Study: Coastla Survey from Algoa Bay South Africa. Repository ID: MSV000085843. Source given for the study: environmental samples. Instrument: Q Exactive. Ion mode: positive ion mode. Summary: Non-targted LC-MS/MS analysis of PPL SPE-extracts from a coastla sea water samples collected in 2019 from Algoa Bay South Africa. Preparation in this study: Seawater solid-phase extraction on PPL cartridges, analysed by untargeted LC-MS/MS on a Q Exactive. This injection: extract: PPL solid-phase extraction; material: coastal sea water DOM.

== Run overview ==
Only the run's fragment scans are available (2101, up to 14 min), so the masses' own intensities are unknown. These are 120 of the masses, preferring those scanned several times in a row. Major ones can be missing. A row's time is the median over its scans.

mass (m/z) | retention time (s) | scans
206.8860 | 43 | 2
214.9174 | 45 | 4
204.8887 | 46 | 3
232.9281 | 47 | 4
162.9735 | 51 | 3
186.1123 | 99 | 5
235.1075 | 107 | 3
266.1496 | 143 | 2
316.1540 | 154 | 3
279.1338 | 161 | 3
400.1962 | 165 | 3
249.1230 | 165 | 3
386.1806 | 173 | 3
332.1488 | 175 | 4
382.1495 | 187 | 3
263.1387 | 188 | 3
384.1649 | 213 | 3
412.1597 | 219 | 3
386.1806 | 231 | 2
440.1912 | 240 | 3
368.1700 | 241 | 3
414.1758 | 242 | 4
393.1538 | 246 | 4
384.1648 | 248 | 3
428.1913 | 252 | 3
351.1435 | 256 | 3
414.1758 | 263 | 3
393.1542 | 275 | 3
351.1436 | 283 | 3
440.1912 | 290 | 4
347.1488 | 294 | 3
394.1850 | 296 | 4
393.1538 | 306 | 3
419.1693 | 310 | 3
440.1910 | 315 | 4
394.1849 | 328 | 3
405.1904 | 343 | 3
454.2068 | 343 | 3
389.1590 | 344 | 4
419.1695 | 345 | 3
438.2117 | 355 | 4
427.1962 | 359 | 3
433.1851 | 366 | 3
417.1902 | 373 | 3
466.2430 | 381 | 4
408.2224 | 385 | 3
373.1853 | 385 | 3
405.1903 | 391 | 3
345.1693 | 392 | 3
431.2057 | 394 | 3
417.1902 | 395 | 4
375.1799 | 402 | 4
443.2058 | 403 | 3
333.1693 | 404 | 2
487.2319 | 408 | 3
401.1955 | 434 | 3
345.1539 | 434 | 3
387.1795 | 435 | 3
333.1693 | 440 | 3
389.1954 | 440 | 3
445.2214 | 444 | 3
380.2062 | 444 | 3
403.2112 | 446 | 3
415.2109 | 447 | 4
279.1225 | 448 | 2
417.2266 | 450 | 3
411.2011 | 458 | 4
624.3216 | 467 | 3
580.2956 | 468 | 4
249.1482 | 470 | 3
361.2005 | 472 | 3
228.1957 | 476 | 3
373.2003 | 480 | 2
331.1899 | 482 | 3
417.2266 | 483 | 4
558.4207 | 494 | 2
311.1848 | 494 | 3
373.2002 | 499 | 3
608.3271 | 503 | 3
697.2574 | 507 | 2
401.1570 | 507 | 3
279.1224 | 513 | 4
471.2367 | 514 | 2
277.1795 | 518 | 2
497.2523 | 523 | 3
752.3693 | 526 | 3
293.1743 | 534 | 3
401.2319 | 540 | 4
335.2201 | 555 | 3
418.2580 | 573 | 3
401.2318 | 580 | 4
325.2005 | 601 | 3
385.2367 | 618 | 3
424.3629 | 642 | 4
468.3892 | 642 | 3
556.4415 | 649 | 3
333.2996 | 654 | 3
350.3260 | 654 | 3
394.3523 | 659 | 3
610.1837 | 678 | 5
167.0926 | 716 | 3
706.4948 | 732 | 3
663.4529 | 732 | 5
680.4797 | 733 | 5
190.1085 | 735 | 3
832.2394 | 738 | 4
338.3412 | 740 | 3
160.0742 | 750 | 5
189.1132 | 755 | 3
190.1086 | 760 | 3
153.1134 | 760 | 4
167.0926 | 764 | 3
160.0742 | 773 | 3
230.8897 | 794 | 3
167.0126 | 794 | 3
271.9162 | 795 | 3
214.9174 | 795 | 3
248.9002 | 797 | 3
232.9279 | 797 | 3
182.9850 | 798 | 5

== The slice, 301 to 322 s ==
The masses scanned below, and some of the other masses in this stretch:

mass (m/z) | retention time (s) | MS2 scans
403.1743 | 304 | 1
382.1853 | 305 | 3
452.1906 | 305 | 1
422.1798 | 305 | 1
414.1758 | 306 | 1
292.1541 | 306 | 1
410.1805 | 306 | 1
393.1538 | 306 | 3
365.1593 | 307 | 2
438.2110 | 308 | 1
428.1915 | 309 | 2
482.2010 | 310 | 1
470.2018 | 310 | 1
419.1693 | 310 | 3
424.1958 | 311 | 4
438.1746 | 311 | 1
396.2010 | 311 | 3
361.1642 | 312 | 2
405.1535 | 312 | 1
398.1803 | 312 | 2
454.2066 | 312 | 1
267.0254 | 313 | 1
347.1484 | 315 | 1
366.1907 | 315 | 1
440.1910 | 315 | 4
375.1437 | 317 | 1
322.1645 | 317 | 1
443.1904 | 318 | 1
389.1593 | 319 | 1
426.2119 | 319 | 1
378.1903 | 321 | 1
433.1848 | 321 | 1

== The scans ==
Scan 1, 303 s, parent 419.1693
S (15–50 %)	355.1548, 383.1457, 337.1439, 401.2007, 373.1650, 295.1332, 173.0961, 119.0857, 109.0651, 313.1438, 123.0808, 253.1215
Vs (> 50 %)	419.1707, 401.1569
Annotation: Composition C22H27O8+; not identified further. Confidence 0.93.
Annotated peaks: 419.1707 C22H27O8+ (precursor) | 373.1650 C21H25O6+ (CH2O2 lost) | 355.1548 C21H23O5+ (CH2O2 + H2O lost) | 337.1439 C21H21O4+ | 313.1438 C19H21O4+ | 295.1332 C19H19O3+ | 173.0961 C12H13O+ | 123.0808 C8H11O+ | 119.0857 C9H11+ | 109.0651 C7H9O+

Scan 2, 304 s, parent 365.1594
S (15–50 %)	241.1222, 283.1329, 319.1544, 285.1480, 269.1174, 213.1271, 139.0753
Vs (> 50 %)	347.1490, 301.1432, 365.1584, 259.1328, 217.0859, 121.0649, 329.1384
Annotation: Composition C19H25O7+; not identified further. Confidence 1.00.
Annotated peaks: 365.1584 C19H25O7+ (precursor) | 347.1490 C19H23O6+ (H2O lost) | 329.1384 C19H21O5+ (2 H2O lost) | 319.1544 C18H23O5+ (CH2O2 lost) | 301.1432 C18H21O4+ (CH2O2 + H2O lost) | 285.1480 C18H21O3+ (CH4O4 lost) | 283.1329 C18H19O3+ | 269.1174 C17H17O3+ | 259.1328 C16H19O3+ | 241.1222 C16H17O2+ | 217.0859 C13H13O3+ | 213.1271 C15H17O+ | 139.0753 C8H11O2+ | 121.0649 C8H9O+

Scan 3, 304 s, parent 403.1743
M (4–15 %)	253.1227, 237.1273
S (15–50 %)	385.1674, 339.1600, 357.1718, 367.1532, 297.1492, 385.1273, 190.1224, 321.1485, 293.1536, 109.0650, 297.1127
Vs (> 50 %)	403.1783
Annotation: Losses from the precursor: 2 H2O to 367.1532, CH2O2 + H2O to 339.1600. By mass alone: 109.0650 C7H9O+. Formula: undetermined. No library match.

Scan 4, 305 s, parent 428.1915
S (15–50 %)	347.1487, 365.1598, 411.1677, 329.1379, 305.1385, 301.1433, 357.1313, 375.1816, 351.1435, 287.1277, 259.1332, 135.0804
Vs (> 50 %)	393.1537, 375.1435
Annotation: Likely formula C20H26O9 ([M+NH4]+, ion C20H30NO9+). Confidence 0.93.
Annotated peaks: 375.1435 C20H23O7+ (2 H2O + NH3 lost) | 365.1598 C19H25O7+ (CH5NO2 lost) | 351.1435 C18H23O7+ (C2H7NO2 lost) | 347.1487 C19H23O6+ | 305.1385 C17H21O5+ | 301.1433 C18H21O4+ | 287.1277 C17H19O4+ | 259.1332 C16H19O3+ | 135.0804 C9H11O+

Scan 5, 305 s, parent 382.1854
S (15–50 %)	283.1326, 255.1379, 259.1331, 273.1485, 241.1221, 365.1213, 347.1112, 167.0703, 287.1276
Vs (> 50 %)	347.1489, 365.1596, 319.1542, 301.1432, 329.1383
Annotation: Likely formula C19H24O7 ([M+NH4]+, ion C19H28NO7+). Confidence 0.97.
Annotated peaks: 365.1596 C19H25O7+ (NH3 lost) | 347.1489 C19H23O6+ (H2O + NH3 lost) | 329.1383 C19H21O5+ (2 H2O + NH3 lost) | 319.1542 C18H23O5+ (CH5NO2 lost) | 301.1432 C18H21O4+ | 287.1276 C17H19O4+ | 283.1326 C18H19O3+ | 273.1485 C17H21O3+ | 259.1331 C16H19O3+ | 255.1379 C17H19O2+ | 241.1221 C16H17O2+ | 167.0703 C9H11O3+

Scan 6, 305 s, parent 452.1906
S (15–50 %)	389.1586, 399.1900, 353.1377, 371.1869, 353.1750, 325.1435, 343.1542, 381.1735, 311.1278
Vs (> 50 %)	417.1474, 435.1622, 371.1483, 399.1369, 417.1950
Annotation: Best ion formula, uncertain: C22H30NO9+.

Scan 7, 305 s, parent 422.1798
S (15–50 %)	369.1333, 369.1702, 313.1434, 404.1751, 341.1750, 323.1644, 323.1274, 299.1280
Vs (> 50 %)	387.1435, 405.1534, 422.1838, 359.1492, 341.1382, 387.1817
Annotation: Losses from the precursor: NH3 to 405.1534, H2O + NH3 to 387.1435. Formula: undetermined. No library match.

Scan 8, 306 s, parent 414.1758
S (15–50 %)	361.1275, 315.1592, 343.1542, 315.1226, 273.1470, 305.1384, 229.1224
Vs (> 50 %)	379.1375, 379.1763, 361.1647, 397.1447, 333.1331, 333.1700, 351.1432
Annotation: Likely formula C19H24O9 ([M+NH4]+, ion C19H28NO9+).

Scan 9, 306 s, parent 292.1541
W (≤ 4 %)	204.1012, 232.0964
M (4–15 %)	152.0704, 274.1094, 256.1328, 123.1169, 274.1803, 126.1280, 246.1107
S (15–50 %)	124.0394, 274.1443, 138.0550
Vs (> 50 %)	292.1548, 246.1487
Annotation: Likely formula C16H21NO4 ([M+H]+, ion C16H22NO4+). Confidence 0.95.
Annotated peaks: 292.1548 C16H22NO4+ (precursor) | 274.1443 C16H20NO3+ (H2O lost) | 256.1328 C16H18NO2+ (2 H2O lost) | 246.1487 C15H20NO2+ (CH2O2 lost) | 232.0964 C13H14NO3+ (C3H8O lost) | 152.0704 C8H10NO2+ | 138.0550 C7H8NO2+ | 126.1280 C8H16N+ | 124.0394 C6H6NO2+ | 123.1169 C9H15+

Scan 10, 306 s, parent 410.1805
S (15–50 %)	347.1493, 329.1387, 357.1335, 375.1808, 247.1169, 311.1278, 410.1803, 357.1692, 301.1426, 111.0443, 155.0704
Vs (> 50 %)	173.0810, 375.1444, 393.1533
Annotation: Likely formula C20H24O8 ([M+NH4]+, ion C20H28NO8+). Confidence 0.92.
Annotated peaks: 410.1803 C20H28NO8+ (precursor) | 375.1444 C20H23O7+ (H2O + NH3 lost) | 357.1335 C20H21O6+ (2 H2O + NH3 lost) | 347.1493 C19H23O6+ (CH5NO2 lost) | 329.1387 C19H21O5+ | 311.1278 C19H19O4+ | 173.0810 C8H13O4+ | 155.0704 C8H11O3+ | 111.0443 C6H7O2+

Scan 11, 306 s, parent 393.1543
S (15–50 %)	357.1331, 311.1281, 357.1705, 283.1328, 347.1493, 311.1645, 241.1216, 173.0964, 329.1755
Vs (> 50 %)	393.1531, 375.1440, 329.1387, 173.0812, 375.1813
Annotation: Appears at about the same time as scan 4, and together they fit one molecule, C20H26O9, as [M+NH4]+ there and [M+H-H2O]+ here. That would make the ion C20H25O8+.
Annotated peaks: 393.1531 C20H25O8+ (precursor) | 375.1440 C20H23O7+ (H2O lost) | 357.1331 C20H21O6+ (2 H2O lost) | 347.1493 C19H23O6+ (CH2O2 lost) | 329.1387 C19H21O5+ (CH2O2 + H2O lost) | 311.1281 C19H19O4+ | 283.1328 C18H19O3+ | 173.0964 C12H13O+ | 173.0812 C8H13O4+

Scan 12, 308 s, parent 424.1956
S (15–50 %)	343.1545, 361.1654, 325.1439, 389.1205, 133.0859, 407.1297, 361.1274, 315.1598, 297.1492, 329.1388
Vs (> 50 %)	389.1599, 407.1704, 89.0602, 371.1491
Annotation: Likely formula C21H26O8 ([M+NH4]+, ion C21H30NO8+). Confidence 0.94.
Annotated peaks: 407.1704 C21H27O8+ (NH3 lost) | 389.1599 C21H25O7+ (H2O + NH3 lost) | 371.1491 C21H23O6+ (2 H2O + NH3 lost) | 361.1654 C20H25O6+ (CH5NO2 lost) | 343.1545 C20H23O5+ | 329.1388 C19H21O5+ | 325.1439 C20H21O4+ | 315.1598 C19H23O4+ | 297.1492 C19H21O3+ | 133.0859 C6H13O3+ | 89.0602 C4H9O2+

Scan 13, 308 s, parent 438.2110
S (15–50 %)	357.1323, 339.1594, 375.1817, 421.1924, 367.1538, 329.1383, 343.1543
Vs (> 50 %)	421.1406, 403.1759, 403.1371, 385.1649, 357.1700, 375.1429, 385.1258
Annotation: Likely formula C22H28O8 ([M+NH4]+, ion C22H32NO8+). Confidence 0.92.
Annotated peaks: 403.1759 C22H27O7+ (H2O + NH3 lost) | 385.1649 C22H25O6+ (2 H2O + NH3 lost) | 375.1817 C21H27O6+ (CH5NO2 lost) | 367.1538 C22H23O5+ | 357.1700 C21H25O5+ | 343.1543 C20H23O5+ | 339.1594 C21H23O4+ | 329.1383 C19H21O5+

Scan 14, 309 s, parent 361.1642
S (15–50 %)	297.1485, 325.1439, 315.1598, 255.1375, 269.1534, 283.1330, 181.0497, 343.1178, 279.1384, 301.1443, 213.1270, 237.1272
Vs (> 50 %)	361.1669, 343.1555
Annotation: Composition C20H25O6+; not identified further. Confidence 1.00.
Annotated peaks: 361.1669 C20H25O6+ (precursor) | 343.1555 C20H23O5+ (H2O lost) | 325.1439 C20H21O4+ (2 H2O lost) | 315.1598 C19H23O4+ (CH2O2 lost) | 301.1443 C18H21O4+ (C2H4O2 lost) | 297.1485 C19H21O3+ (CH2O2 + H2O lost) | 283.1330 C18H19O3+ (C2H6O3 lost) | 279.1384 C19H19O2+ | 269.1534 C18H21O2+ (C2H4O4 lost) | 255.1375 C17H19O2+ | 237.1272 C17H17O+ | 213.1270 C15H17O+ | 181.0497 C9H9O4+

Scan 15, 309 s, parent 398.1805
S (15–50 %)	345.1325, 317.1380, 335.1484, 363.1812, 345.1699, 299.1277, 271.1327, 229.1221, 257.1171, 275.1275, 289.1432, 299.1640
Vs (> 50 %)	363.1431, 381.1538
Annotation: Likely formula C19H24O8 ([M+NH4]+, ion C19H28NO8+).

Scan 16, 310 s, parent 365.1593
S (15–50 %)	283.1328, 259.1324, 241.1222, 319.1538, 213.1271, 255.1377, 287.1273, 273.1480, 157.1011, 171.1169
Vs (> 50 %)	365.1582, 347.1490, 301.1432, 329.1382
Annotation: Composition C19H25O7+; not identified further. Confidence 1.00.
Annotated peaks: 365.1582 C19H25O7+ (precursor) | 347.1490 C19H23O6+ (H2O lost) | 329.1382 C19H21O5+ (2 H2O lost) | 319.1538 C18H23O5+ (CH2O2 lost) | 301.1432 C18H21O4+ (CH2O2 + H2O lost) | 287.1273 C17H19O4+ (C2H6O3 lost) | 283.1328 C18H19O3+ | 273.1480 C17H21O3+ (C2H4O4 lost) | 259.1324 C16H19O3+ | 255.1377 C17H19O2+ | 241.1222 C16H17O2+ | 213.1271 C15H17O+ | 171.1169 C13H15+ | 157.1011 C12H13+

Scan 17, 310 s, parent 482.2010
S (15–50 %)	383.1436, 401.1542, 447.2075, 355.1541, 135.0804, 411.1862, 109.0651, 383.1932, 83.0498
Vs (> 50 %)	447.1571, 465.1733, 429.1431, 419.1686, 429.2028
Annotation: Composition C23H32NO10+; not identified further. Confidence 0.91.
Annotated peaks: 355.1541 C21H23O5+ | 135.0804 C9H11O+ | 109.0651 C7H9O+ | 83.0498 C5H7O+

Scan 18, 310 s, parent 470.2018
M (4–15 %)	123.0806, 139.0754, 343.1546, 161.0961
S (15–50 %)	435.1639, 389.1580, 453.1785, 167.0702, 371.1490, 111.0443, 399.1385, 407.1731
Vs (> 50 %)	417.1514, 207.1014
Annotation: Likely formula C22H28O10 ([M+NH4]+, ion C22H32NO10+). Confidence 0.98.
Annotated peaks: 371.1490 C21H23O6+ | 343.1546 C20H23O5+ | 207.1014 C12H15O3+ | 167.0702 C9H11O3+ | 161.0961 C11H13O+ | 139.0754 C8H11O2+ | 123.0806 C8H11O+ | 111.0443 C6H7O2+

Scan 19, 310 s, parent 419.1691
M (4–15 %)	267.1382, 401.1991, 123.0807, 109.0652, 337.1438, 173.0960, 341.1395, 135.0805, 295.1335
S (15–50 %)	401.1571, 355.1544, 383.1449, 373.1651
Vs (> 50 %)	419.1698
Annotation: Composition C22H27O8+; not identified further. Confidence 0.93.
Annotated peaks: 419.1698 C22H27O8+ (precursor) | 373.1651 C21H25O6+ (CH2O2 lost) | 355.1544 C21H23O5+ (CH2O2 + H2O lost) | 341.1395 C20H21O5+ (C2H6O3 lost) | 337.1438 C21H21O4+ | 295.1335 C19H19O3+ | 267.1382 C18H19O2+ | 173.0960 C12H13O+ | 135.0805 C9H11O+ | 123.0807 C8H11O+ | 109.0652 C7H9O+

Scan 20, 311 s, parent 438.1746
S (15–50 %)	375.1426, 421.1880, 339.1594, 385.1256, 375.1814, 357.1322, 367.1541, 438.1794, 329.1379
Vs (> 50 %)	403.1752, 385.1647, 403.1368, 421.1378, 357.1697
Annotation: Formula: undetermined. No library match.

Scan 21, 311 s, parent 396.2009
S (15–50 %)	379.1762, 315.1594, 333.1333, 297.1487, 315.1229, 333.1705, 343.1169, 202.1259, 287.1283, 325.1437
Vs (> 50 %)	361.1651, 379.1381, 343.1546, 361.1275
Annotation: Likely formula C20H26O7 ([M+NH4]+, ion C20H30NO7+). Confidence 0.96.
Annotated peaks: 379.1762 C20H27O7+ (NH3 lost) | 361.1651 C20H25O6+ (H2O + NH3 lost) | 343.1546 C20H23O5+ (2 H2O + NH3 lost) | 333.1705 C19H25O5+ (CH5NO2 lost) | 333.1333 C18H21O6+ | 325.1437 C20H21O4+ | 315.1594 C19H23O4+ | 315.1229 C18H19O5+ | 297.1487 C19H21O3+ | 287.1283 C17H19O4+

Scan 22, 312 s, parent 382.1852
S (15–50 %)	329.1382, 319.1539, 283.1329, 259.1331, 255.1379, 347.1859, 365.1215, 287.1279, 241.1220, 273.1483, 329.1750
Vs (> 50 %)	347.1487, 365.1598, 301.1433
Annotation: Likely formula C19H24O7 ([M+NH4]+, ion C19H28NO7+). Confidence 0.97.
Annotated peaks: 365.1598 C19H25O7+ (NH3 lost) | 347.1487 C19H23O6+ (H2O + NH3 lost) | 329.1382 C19H21O5+ (2 H2O + NH3 lost) | 319.1539 C18H23O5+ (CH5NO2 lost) | 301.1433 C18H21O4+ | 287.1279 C17H19O4+ | 283.1329 C18H19O3+ | 273.1483 C17H21O3+ | 259.1331 C16H19O3+ | 255.1379 C17H19O2+ | 241.1220 C16H17O2+

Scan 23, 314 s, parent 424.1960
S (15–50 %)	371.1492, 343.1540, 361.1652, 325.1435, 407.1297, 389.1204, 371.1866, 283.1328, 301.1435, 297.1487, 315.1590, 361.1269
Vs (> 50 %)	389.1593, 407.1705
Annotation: Likely formula C21H26O8 ([M+NH4]+, ion C21H30NO8+). Confidence 0.95.
Annotated peaks: 407.1705 C21H27O8+ (NH3 lost) | 389.1593 C21H25O7+ (H2O + NH3 lost) | 371.1492 C21H23O6+ (2 H2O + NH3 lost) | 361.1652 C20H25O6+ (CH5NO2 lost) | 343.1540 C20H23O5+ | 325.1435 C20H21O4+ | 315.1590 C19H23O4+ | 301.1435 C18H21O4+ | 297.1487 C19H21O3+ | 283.1328 C18H19O3+

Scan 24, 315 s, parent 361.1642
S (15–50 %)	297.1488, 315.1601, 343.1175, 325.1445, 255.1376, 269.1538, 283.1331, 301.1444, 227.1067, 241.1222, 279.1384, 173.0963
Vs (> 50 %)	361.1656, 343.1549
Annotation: Composition C20H25O6+; not identified further. Confidence 1.00.
Annotated peaks: 361.1656 C20H25O6+ (precursor) | 343.1549 C20H23O5+ (H2O lost) | 325.1445 C20H21O4+ (2 H2O lost) | 315.1601 C19H23O4+ (CH2O2 lost) | 301.1444 C18H21O4+ (C2H4O2 lost) | 297.1488 C19H21O3+ (CH2O2 + H2O lost) | 283.1331 C18H19O3+ (C2H6O3 lost) | 279.1384 C19H19O2+ | 269.1538 C18H21O2+ (C2H4O4 lost) | 255.1376 C17H19O2+ | 241.1222 C16H17O2+ | 227.1067 C15H15O2+ | 173.0963 C12H13O+

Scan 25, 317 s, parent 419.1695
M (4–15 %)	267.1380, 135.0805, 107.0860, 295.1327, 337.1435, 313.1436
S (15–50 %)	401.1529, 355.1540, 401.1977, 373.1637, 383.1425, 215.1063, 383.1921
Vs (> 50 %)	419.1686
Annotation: Composition C22H27O8+; not identified further. Confidence 0.93.
Annotated peaks: 419.1686 C22H27O8+ (precursor) | 355.1540 C21H23O5+ (CH2O2 + H2O lost) | 337.1435 C21H21O4+ | 313.1436 C19H21O4+ | 295.1327 C19H19O3+ | 267.1380 C18H19O2+ | 215.1063 C14H15O2+ | 135.0805 C9H11O+ | 107.0860 C8H11+

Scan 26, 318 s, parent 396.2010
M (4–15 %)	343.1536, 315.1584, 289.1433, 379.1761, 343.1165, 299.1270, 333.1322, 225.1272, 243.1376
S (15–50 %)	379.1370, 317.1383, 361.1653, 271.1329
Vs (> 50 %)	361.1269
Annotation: Likely formula C20H26O7 ([M+NH4]+, ion C20H30NO7+). Some main peaks are unassigned, so the spectrum may be mixed.

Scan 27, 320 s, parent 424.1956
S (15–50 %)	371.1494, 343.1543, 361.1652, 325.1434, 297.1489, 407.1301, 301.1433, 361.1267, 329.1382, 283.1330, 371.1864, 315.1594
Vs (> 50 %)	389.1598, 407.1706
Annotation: Likely formula C21H26O8 ([M+NH4]+, ion C21H30NO8+). Confidence 0.95.
Annotated peaks: 407.1706 C21H27O8+ (NH3 lost) | 389.1598 C21H25O7+ (H2O + NH3 lost) | 371.1494 C21H23O6+ (2 H2O + NH3 lost) | 361.1652 C20H25O6+ (CH5NO2 lost) | 343.1543 C20H23O5+ | 329.1382 C19H21O5+ | 325.1434 C20H21O4+ | 315.1594 C19H23O4+ | 301.1433 C18H21O4+ | 297.1489 C19H21O3+ | 283.1330 C18H19O3+

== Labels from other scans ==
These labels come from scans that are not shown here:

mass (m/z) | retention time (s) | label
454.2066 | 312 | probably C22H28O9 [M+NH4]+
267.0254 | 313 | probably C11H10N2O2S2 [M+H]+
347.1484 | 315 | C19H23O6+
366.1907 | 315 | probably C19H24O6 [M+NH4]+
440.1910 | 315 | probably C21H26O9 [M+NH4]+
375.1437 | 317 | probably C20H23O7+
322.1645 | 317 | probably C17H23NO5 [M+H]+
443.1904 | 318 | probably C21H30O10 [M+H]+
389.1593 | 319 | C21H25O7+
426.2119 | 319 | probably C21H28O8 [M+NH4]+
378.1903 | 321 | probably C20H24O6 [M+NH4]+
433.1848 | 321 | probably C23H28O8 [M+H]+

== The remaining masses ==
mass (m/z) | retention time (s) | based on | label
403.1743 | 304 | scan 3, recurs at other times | unknown (perhaps background, or a peak's tail)
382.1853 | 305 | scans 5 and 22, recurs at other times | probably C19H24O7 [M+NH4]+ (perhaps background, or a peak's tail)
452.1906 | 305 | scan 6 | tentatively C22H30NO9+
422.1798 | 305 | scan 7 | unknown
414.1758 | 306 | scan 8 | probably C19H24O9 [M+NH4]+
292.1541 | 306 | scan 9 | probably C16H21NO4 [M+H]+
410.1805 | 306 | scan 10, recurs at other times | probably C20H24O8 [M+NH4]+ (perhaps background, or a peak's tail)
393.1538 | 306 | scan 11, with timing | probably [M+H-H2O]+ of the molecule that gives 428.1915 (C20H26O9)
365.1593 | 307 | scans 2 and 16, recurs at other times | C19H25O7+ (perhaps background, or a peak's tail)
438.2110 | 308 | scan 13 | probably C22H28O8 [M+NH4]+
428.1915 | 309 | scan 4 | probably C20H26O9 [M+NH4]+
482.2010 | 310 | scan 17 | C23H32NO10+
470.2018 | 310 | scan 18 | probably C22H28O10 [M+NH4]+
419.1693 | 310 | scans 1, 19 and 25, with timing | probably [M+H-H2O]+ of the molecule that gives 454.2066 (C22H28O9)
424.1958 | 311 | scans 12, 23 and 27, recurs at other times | probably C21H26O8 [M+NH4]+ (perhaps background, or a peak's tail)
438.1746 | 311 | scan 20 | unknown
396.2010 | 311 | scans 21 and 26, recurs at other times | probably C20H26O7 [M+NH4]+ (perhaps background, or a peak's tail)
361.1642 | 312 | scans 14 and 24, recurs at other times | C20H25O6+ (perhaps background, or a peak's tail)
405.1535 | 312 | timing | probably [M+H-H2O]+ of the molecule that gives 440.1910 (C21H26O9)
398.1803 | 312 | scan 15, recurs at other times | probably C19H24O8 [M+NH4]+ (perhaps background, or a peak's tail)

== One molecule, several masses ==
- At 309 s, 2 masses probably come from one molecule, C20H26O9: 428.1915 [M+NH4]+ and 393.1538 [M+H-H2O]+.
- At 312 s, 2 masses probably come from one molecule, C22H28O9: 454.2066 [M+NH4]+ and 419.1693 [M+H-H2O]+.
- At 315 s, 2 masses probably come from one molecule, C21H26O9: 440.1910 [M+NH4]+ and 405.1535 [M+H-H2O]+.